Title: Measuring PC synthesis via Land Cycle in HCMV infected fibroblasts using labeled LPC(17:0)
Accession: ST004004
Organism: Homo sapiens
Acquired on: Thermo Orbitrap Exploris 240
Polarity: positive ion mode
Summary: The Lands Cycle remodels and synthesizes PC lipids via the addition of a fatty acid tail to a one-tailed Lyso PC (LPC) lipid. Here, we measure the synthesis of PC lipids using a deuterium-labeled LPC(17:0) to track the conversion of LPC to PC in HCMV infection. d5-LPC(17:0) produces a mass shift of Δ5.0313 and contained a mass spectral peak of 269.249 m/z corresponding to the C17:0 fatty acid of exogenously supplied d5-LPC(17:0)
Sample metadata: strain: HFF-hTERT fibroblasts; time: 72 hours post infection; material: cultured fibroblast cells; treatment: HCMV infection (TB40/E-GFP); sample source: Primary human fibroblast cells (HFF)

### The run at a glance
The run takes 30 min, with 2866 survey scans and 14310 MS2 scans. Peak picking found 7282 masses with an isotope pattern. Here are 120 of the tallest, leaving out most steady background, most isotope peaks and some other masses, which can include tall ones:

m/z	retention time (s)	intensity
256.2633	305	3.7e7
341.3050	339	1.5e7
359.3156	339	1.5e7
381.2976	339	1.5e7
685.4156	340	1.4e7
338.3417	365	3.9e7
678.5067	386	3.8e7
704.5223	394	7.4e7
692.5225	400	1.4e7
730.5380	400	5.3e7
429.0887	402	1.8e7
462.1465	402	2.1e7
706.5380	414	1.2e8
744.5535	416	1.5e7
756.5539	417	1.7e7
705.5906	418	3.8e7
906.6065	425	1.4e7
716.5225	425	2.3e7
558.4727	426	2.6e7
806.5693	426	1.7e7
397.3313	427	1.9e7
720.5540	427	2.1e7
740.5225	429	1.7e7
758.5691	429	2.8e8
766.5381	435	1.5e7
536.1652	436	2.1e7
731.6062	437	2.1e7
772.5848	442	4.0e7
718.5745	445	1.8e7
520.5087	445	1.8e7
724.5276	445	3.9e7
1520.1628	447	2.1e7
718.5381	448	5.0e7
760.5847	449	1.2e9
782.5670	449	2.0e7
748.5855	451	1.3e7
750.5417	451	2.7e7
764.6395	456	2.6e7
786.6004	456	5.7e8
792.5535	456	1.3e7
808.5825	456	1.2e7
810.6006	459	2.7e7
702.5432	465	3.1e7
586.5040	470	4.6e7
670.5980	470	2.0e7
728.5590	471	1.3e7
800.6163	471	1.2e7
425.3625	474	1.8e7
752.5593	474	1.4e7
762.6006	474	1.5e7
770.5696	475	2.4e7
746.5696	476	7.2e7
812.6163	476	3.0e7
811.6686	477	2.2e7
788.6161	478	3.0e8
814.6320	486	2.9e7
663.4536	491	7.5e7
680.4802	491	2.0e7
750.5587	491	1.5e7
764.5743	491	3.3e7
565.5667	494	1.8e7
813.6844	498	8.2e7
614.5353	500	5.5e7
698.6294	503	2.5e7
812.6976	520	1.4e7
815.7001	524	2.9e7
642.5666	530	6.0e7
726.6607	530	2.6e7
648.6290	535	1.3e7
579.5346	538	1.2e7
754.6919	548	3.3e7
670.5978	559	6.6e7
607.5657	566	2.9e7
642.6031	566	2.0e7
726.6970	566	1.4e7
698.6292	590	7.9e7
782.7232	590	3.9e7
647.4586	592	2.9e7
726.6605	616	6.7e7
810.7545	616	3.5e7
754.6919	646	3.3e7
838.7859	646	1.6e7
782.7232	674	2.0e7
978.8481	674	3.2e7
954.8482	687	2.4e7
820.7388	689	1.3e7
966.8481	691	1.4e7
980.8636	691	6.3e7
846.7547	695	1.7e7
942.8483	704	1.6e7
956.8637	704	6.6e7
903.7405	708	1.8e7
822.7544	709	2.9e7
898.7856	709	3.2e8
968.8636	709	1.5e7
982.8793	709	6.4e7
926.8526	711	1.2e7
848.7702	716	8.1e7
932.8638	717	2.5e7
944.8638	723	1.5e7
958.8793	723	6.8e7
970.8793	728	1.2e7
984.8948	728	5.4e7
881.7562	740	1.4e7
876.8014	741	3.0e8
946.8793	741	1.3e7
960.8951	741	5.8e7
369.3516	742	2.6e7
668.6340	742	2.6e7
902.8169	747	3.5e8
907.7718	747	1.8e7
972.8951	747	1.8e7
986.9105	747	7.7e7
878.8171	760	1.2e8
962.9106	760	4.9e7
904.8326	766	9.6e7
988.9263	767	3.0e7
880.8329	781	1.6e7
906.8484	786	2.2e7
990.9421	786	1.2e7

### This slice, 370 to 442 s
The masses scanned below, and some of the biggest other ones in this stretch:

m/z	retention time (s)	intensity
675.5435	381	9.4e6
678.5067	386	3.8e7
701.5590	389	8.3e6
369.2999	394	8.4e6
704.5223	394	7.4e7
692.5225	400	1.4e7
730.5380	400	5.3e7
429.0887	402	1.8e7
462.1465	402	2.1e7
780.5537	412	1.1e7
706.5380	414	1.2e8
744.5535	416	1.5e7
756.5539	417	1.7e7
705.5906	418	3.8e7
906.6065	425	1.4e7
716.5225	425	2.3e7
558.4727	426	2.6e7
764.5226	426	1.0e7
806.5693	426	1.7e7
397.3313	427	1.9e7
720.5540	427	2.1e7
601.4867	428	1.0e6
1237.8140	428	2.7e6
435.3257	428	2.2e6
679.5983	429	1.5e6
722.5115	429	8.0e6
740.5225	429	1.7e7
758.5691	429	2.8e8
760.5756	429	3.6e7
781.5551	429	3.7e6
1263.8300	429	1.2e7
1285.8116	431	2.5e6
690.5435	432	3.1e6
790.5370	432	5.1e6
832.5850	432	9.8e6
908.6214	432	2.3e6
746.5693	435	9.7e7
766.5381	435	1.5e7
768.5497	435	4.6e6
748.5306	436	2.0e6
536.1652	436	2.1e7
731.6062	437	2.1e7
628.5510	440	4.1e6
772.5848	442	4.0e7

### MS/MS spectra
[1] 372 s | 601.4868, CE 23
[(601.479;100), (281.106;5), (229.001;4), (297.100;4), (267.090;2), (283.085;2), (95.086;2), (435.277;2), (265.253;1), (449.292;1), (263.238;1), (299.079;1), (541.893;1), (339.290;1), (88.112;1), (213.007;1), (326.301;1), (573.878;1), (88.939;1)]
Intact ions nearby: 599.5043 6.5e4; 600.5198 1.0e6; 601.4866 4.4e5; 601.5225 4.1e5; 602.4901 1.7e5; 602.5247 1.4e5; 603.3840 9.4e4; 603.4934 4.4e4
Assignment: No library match. No formula scored well.

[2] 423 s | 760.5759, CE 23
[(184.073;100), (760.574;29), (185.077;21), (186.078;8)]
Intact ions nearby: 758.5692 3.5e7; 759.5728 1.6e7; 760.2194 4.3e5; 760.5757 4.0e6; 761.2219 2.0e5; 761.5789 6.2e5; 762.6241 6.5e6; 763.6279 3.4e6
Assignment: Probably PC 34:2, C42H80NO8P, as [M+H]+. The selected precursor is its M+2 isotope peak. Confidence 0.90.

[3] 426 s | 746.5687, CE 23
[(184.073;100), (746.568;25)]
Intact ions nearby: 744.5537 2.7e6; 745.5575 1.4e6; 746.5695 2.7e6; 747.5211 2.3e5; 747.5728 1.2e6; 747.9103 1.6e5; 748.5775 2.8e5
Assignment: C41H81NO8P+; most likely C41H80NO8P as [M+H]+. No structure assigned. Confidence 0.87. Class: Glycerophospholipids.
Annotated peaks:
184.073 C5H15NO4P+
746.568 C41H81NO8P+ precursor

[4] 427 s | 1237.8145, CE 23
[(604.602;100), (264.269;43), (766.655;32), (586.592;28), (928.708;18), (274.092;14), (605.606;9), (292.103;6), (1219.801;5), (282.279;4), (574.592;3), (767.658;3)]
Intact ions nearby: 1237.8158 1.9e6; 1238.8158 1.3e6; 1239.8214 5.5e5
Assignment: C63H117N2O21+; most likely C63H116N2O21 as [M+H]+. No structure assigned. Much of the strong signal is not assigned to this ion.

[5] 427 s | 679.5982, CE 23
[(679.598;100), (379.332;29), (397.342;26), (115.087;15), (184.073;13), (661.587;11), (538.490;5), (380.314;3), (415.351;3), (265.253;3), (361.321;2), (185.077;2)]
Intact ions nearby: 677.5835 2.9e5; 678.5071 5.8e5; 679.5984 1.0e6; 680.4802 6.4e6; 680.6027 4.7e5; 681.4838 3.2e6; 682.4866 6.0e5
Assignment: Level 4: C41H78N2O5 | [M+H]+.
Annotated peaks:
115.087 C5H11N2O+
265.253 C18H33O+
361.321 C23H41N2O+
379.332 C23H43N2O2+
397.342 C23H45N2O3+
661.587 C41H77N2O4+ (H2O lost)
679.598 C41H79N2O5+ precursor

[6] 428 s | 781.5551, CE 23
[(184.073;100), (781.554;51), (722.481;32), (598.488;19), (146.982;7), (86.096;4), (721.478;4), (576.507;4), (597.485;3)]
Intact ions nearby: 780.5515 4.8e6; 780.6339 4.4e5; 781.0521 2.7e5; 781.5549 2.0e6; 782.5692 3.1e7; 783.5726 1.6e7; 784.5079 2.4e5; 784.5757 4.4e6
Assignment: A weak lead: PC 36:5, C44H78NO8P, [M+H]+. The selected precursor is its M+1 isotope peak. Confidence 0.65.

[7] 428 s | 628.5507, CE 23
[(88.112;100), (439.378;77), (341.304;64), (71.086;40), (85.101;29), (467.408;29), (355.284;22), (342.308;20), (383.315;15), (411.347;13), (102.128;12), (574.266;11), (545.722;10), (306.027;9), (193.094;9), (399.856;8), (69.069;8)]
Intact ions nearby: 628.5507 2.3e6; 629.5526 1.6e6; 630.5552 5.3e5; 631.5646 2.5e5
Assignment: Ion formula C37H74NO6+; adduct and structure open. Confidence 1.00. Class: Glycerolipids.
Annotated peaks:
69.069 C5H9+
71.086 C5H11+
85.101 C6H13+
341.304 C21H41O3+
355.284 C21H39O4+
383.315 C23H43O4+
411.347 C25H47O4+
439.378 C27H51O4+ (C10H23NO2 lost)

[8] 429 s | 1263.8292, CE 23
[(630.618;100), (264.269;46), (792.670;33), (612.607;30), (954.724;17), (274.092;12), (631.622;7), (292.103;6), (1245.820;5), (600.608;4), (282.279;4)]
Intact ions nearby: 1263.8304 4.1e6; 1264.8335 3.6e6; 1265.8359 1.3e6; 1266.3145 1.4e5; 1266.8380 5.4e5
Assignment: Ion formula C65H119N2O21+; adduct and structure open. Much of the strong signal is not assigned to this ion.

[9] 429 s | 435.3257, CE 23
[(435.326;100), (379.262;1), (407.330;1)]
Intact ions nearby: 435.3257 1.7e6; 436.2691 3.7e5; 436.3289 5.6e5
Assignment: Ion formula probably C30H43O2+. Confidence 0.67.
Annotated peaks:
379.262 C26H35O2+ (C4H8 lost)
407.330 C29H43O+ (CO lost)
435.326 C30H43O2+ precursor

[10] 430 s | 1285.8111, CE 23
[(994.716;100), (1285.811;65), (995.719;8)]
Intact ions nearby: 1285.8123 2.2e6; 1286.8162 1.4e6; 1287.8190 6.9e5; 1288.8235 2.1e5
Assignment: C65H118N2NaO21+; most likely C65H118N2O21 as [M+Na]+. No structure assigned. Confidence 0.85. Class: Sphingolipids.
Ranked candidates for C65H118N2O21 [M+Na]+:
GM3 d18:1/24:1, CCCCCCCCC=CCCCCCCCCCCCCCC(=O)NC(COC1OC(CO)C(OC2OC(CO)C(O)C(OC3(C(=O)O)CC(O)C(NC(C)=O)C(C(O)C(O)CO)O3)C2O)C(O)C1O)C(O)C=CCCCCCCCCCCCCC: 0.19
CCCCCC=CC=CCCCCCCCCCCCCC(=O)NC(COC1OC(CO)C(OC2OC(CO)C(O)C(OC3(C(=O)O)CC(O)C(NC(C)=O)C(C(O)C(O)CO)O3)C2O)C(O)C1O)C(O)CCCCCCCCCCCCCCCCC: 0.06
CCCCCCC=CCCCCCCCCCC(=O)NC(COC1OC(CO)C(OC2OC(CO)C(O)C(OC3(C(=O)O)CC(O)C(NC(C)=O)C(C(O)C(O)CO)O3)C2O)C(O)C1O)C(O)C=CCCCCCCCCCCCCCCCCCCC: 0.05
something else: 0.70

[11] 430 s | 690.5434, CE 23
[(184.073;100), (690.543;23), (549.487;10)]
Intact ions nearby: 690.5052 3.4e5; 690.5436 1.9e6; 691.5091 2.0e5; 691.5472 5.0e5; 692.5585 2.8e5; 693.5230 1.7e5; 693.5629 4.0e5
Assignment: Probably PC O-30:1, C38H76NO7P, as [M+H]+. Confidence 0.81.
Annotated peaks:
184.073 C5H15NO4P+
549.487 C35H65O4+
690.543 C38H77NO7P+ precursor

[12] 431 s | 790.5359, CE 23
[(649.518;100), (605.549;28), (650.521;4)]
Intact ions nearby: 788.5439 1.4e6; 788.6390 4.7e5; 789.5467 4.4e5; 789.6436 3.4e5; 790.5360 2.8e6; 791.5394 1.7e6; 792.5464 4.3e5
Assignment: Lipid: PE 40:7 (C45H76NO8P, [M+H]+).
Annotated peaks:
605.549 C39H73O4+ (C6H4NO4P lost)
649.518 C43H69O4+ (C2H8NO4P lost)

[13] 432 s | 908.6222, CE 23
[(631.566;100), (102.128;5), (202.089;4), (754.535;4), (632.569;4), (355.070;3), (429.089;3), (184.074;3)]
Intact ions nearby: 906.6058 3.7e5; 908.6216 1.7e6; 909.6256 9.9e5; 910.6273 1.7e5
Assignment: C47H91NO13P+; most likely C47H87O13P as [M+NH4]+. No structure assigned. Confidence 0.73.
Annotated peaks:
631.566 C41H75O4+

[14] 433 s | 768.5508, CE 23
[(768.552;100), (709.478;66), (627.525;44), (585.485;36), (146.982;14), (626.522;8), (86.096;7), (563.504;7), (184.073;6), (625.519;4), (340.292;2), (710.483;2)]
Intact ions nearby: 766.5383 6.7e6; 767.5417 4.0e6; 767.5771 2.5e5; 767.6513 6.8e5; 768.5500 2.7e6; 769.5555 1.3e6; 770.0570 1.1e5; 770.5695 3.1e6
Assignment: Comes out with scan 3, and the two masses fit one molecule, C41H80NO8P, as [M+H]+ there and [M+Na]+ here. So this ion is probably C41H80NNaO8P+.
Annotated peaks:
86.096 C5H12N+
146.982 C2H5NaO4P+
563.504 C36H67O4+
585.485 C36H66NaO4+ (C5H14NO4P lost)
709.478 C38H71NaO8P+ (C3H9N lost)
768.552 C41H80NNaO8P+ precursor

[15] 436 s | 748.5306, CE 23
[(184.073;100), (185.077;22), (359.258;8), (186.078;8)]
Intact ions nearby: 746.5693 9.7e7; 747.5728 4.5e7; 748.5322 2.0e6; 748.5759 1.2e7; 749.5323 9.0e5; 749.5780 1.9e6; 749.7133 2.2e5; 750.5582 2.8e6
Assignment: Ion formula C43H75NO7P+; adduct and structure open. Confidence 0.96. Class: Glycerophospholipids.
Annotated peaks:
184.073 C5H15NO4P+
359.258 C23H35O3+

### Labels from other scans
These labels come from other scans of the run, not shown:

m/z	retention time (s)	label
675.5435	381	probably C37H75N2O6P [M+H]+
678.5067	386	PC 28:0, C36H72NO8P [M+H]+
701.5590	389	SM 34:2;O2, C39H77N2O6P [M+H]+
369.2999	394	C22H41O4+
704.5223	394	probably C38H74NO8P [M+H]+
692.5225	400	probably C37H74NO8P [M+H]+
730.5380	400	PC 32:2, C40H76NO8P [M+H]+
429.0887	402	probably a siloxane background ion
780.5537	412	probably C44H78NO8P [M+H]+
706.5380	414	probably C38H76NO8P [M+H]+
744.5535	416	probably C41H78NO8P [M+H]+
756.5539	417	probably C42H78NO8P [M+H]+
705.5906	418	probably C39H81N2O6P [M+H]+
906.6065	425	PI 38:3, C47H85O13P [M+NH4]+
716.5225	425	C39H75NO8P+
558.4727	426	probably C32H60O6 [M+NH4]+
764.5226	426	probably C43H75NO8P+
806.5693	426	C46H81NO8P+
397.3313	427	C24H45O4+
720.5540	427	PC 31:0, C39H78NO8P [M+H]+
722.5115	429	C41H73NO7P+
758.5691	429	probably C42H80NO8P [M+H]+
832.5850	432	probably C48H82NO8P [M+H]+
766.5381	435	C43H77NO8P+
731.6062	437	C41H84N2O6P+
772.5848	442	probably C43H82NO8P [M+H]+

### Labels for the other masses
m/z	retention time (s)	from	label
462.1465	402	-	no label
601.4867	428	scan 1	no label
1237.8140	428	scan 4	probably C63H116N2O21 [M+H]+ (the spectrum may be mixed)
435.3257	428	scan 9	tentatively C30H43O2+
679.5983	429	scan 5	probably C41H78N2O5 [M+H]+
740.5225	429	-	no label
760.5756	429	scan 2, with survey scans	probably an isotope peak of 758.5691
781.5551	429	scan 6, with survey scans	probably an isotope peak of 780.5513
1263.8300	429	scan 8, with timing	probably [M+H]+ of the molecule that gives 1285.8116 (C65H118N2O21)
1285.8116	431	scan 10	probably C65H118N2O21 [M+Na]+
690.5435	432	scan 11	likely PC O-30:1, C38H76NO7P [M+H]+
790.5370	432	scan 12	PE 40:7, C45H76NO8P [M+H]+
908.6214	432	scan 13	probably C47H87O13P [M+NH4]+
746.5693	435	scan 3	probably C41H80NO8P [M+H]+
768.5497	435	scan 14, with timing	probably [M+Na]+ of the molecule that gives 746.5693 (C41H80NO8P)
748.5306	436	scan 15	C43H75NO7P+
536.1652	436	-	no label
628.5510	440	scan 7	C37H74NO6+

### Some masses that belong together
- At 431 s, 2 masses probably come from one molecule, C65H118N2O21: 1285.8116 [M+Na]+ and 1263.8300 [M+H]+.
- At 435 s, 2 masses probably come from one molecule, C41H80NO8P: 746.5693 [M+H]+ and 768.5497 [M+Na]+.